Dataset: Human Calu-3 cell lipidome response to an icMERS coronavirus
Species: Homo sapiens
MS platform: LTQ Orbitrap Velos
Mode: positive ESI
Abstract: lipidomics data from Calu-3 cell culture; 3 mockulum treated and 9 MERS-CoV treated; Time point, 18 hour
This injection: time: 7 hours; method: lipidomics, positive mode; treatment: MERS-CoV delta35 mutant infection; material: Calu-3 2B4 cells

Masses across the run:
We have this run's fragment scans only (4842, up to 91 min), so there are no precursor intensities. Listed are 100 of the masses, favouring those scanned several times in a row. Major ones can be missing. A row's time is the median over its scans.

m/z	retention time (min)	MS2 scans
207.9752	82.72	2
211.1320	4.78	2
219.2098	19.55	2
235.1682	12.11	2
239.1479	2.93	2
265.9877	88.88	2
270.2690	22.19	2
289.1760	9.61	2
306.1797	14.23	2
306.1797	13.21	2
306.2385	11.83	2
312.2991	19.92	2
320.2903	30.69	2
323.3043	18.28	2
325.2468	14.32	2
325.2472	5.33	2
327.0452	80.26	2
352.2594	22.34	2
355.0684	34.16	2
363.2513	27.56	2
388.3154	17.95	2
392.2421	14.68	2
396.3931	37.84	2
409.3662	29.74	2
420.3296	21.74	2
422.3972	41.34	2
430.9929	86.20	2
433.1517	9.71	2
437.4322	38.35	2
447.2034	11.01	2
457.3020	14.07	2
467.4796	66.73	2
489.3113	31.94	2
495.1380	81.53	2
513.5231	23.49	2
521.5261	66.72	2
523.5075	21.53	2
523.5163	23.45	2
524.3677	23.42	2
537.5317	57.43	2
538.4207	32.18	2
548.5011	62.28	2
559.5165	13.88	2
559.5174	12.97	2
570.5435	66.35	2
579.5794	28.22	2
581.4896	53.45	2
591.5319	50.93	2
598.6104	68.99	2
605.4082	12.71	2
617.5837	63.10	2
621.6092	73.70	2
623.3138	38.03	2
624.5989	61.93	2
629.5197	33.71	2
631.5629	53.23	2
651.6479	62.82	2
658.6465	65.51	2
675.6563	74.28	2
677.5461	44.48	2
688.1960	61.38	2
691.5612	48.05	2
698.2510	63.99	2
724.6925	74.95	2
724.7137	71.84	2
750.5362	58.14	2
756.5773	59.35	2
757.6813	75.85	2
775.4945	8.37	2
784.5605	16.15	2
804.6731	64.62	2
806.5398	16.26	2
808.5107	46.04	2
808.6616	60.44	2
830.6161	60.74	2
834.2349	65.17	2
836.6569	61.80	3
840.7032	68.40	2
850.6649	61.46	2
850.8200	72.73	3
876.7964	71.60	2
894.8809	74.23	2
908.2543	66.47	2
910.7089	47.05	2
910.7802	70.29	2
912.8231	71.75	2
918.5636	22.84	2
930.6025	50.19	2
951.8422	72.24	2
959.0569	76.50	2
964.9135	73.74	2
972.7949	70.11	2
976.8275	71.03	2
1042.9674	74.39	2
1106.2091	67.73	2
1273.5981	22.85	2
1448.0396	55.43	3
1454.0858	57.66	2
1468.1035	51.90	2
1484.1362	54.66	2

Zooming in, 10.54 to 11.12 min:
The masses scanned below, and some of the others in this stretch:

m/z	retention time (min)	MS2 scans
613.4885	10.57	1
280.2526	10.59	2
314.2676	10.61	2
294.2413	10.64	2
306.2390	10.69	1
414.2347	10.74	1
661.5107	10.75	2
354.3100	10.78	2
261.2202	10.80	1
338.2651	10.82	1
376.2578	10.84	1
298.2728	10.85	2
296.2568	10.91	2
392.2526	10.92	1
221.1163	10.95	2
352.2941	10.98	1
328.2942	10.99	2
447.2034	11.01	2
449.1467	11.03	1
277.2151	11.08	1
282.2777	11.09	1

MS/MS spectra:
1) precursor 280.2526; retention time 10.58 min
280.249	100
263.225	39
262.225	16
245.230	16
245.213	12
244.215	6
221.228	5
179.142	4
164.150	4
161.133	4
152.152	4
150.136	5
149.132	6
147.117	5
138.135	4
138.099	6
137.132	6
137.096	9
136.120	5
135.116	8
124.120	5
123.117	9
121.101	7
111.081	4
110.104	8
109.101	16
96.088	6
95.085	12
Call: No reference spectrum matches. No formula scored well.

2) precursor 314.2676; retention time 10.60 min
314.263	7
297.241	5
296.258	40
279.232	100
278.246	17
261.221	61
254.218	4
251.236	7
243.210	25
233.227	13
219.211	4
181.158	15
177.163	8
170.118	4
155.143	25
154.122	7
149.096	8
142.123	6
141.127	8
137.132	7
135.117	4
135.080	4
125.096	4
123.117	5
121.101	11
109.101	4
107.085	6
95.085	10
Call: Composition C18H36NO3+; not identified further. Estimated probability 1.00.
Peak formulas, by exact mass:
- 95.085 C7H11+
- 107.085 C8H11+
- 109.101 C8H13+
- 121.101 C9H13+
- 123.117 C9H15+
- 125.096 C8H13O+
- 135.080 C9H11O+
- 137.132 C10H17+
- 141.127 C9H17O+
- 149.096 C10H13O+
- 154.122 C9H16NO+
- 155.143 C10H19O+
- 181.158 C12H21O+
- 219.211 C16H27+
- 233.227 C17H29+
- 243.210 C18H27+
- 251.236 C17H31O+ (CH5NO2 lost)
- 261.221 C18H29O+ (2 H2O + NH3 lost)
- 278.246 C18H32NO+ (2 H2O lost)
- 279.232 C18H31O2+ (H2O + NH3 lost)
- 296.258 C18H34NO2+ (H2O lost)
- 297.241 C18H33O3+ (NH3 lost)

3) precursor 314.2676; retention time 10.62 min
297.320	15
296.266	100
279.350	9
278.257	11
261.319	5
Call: Composition C18H36NO3+; not identified further. Much of the strong signal is not assigned to this ion.

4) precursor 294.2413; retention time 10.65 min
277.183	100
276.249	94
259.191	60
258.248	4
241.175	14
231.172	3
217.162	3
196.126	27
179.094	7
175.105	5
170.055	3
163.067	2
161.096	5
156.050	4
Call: Ion formula probably C18H32NO2+. Much of the strong signal is not assigned to this ion.

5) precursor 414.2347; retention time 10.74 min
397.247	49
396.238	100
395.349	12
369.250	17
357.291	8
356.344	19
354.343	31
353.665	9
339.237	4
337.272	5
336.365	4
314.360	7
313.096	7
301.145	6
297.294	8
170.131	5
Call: Composition C21H33N3NaO4+; not identified further. This ion alone may not settle the call.

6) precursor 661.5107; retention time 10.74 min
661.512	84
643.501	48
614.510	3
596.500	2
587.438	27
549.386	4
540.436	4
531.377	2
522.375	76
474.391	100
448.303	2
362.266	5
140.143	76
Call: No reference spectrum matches. No formula scored well. Mass differences fit H2O to 643.501. Small ions: 140.143 C9H18N+.

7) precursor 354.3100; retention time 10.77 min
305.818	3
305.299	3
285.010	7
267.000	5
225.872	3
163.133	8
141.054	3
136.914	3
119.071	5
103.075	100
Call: Likely siloxane background ion. This scan alone may not settle the call. Estimated probability 0.93.

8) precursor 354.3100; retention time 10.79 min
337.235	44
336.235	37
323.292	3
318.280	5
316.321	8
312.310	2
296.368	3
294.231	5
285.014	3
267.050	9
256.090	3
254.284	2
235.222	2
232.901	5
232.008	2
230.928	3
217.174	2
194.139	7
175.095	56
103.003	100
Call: Likely siloxane background ion. This scan alone may not settle the call. Estimated probability 0.93.

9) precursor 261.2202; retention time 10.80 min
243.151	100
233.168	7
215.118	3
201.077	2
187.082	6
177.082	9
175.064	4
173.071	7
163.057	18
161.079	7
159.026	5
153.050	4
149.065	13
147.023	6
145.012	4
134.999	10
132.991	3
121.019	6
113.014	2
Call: Ion formula probably C18H29O+. This scan alone may not settle the call. Much of the strong signal is not assigned to this ion.

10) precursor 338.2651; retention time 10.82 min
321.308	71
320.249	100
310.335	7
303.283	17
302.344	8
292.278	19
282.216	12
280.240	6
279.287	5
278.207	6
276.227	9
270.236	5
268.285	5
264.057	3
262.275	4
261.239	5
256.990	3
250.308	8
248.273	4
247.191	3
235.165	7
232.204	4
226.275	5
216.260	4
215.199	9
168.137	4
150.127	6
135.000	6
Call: Composition C18H37NNaO3+; not identified further. This ion alone may not settle the call.

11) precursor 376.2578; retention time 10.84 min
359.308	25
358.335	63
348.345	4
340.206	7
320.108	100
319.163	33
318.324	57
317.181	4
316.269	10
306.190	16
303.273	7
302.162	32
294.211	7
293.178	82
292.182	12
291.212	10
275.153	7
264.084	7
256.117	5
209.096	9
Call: Composition C21H34N3O3+; not identified further. This scan alone may not settle the call.

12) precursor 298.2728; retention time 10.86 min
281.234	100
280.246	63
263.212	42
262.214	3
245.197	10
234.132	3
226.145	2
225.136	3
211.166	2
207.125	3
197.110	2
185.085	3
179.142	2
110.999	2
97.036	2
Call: Composition C18H36NO2+; not identified further. This scan alone may not settle the call. Much of the strong signal is not assigned to this ion.

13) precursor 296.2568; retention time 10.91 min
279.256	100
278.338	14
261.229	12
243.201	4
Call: Ion formula probably C18H34NO2+. Estimated probability 0.84.

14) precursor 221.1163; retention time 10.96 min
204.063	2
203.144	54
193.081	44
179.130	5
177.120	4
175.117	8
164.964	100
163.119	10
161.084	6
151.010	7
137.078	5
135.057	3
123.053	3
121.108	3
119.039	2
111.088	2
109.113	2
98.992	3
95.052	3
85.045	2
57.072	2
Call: Composition C13H17O3+; not identified further. This scan alone may not settle the call. Much of the strong signal is not assigned to this ion.

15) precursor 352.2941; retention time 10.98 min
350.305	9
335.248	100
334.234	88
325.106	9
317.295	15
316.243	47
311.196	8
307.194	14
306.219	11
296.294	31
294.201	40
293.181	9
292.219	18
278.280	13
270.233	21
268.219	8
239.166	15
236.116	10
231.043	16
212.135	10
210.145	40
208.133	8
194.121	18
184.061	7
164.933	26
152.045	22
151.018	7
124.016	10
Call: Ion formula probably C20H38N3O2+. This scan alone may not settle the call. Much of the strong signal is not assigned to this ion.

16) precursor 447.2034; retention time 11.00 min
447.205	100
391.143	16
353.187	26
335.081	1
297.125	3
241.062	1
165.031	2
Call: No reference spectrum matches. Ranked ion formulas (unconfirmed): C21H37O6P2+ 0.41. Mass differences fit C4H8 to 391.143.

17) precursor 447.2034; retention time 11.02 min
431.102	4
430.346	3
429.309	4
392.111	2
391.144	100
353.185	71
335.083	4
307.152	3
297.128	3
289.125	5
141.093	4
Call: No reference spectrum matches. Ranked ion formulas (unconfirmed): C22H31N4O4S+ 0.26. Mass differences fit C4H8 to 391.144.

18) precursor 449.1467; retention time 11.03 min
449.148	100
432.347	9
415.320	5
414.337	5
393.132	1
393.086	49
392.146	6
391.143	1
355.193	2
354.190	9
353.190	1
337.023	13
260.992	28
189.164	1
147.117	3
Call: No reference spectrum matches. No formula scored well. Mass differences fit C4H8 to 393.086. Small ions: 147.117 C11H15+.

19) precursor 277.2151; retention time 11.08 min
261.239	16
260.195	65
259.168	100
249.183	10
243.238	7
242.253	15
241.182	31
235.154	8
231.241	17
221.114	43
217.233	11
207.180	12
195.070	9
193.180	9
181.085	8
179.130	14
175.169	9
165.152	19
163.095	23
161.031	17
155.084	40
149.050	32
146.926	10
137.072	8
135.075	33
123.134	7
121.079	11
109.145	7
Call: Ion formula probably C18H29O2+. This scan alone may not settle the call. Much of the strong signal is not assigned to this ion.

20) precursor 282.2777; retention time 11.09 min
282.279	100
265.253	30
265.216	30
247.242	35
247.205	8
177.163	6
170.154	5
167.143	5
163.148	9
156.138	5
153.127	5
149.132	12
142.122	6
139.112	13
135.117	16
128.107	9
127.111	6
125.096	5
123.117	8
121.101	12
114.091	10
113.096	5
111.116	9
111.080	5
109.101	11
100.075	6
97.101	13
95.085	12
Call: Tentatively the lipid FA 18:1 amide (C18H35NO, [M+H]+). Estimated probability 0.60.
Peak formulas, by exact mass:
- 95.085 C7H11+
- 97.101 C7H13+
- 100.075 C5H10NO+
- 109.101 C8H13+
- 111.080 C7H11O+
- 111.116 C8H15+
- 113.096 C7H13O+
- 114.091 C6H12NO+
- 121.101 C9H13+
- 123.117 C9H15+
- 125.096 C8H13O+
- 127.111 C8H15O+
- 128.107 C7H14NO+
- 135.117 C10H15+
- 139.112 C9H15O+
- 142.122 C8H16NO+
- 149.132 C11H17+
- 153.127 C10H17O+
- 156.138 C9H18NO+
- 167.143 C11H19O+
- 170.154 C10H20NO+
- 247.242 C18H31+ (H2O + NH3 lost)
- 265.253 C18H33O+ (NH3 lost)
- 282.279 precursor

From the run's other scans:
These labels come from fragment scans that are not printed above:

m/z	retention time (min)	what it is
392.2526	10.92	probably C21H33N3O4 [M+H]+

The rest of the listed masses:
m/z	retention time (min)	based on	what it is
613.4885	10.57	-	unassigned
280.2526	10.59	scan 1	unassigned
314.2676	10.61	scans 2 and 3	C18H36NO3+
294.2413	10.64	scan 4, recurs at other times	tentatively C18H32NO2+ (the spectrum may be mixed) (perhaps background, or a peak's tail)
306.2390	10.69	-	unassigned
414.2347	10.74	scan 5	probably C21H33N3NaO4+
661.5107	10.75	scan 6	unassigned
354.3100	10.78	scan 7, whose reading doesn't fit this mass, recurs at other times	unassigned (perhaps background, or a peak's tail)
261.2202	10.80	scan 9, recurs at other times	tentatively C18H29O+ (the spectrum may be mixed) (perhaps background, or a peak's tail)
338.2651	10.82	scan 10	probably C18H37NNaO3+
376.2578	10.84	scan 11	probably C21H34N3O3+
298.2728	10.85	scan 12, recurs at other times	probably C18H36NO2+ (the spectrum may be mixed) (perhaps background, or a peak's tail)
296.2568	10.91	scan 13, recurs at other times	tentatively C18H34NO2+ (perhaps background, or a peak's tail)
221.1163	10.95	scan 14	probably C13H17O3+ (the spectrum may be mixed)
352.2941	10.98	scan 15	tentatively C20H38N3O2+ (the spectrum may be mixed)
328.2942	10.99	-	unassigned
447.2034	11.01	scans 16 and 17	unassigned
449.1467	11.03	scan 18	unassigned
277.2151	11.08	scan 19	tentatively C18H29O2+ (the spectrum may be mixed)
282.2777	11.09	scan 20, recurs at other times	tentatively FA 18:1 amide, C18H35NO [M+H]+, usually a lab contaminant (perhaps background, or a peak's tail)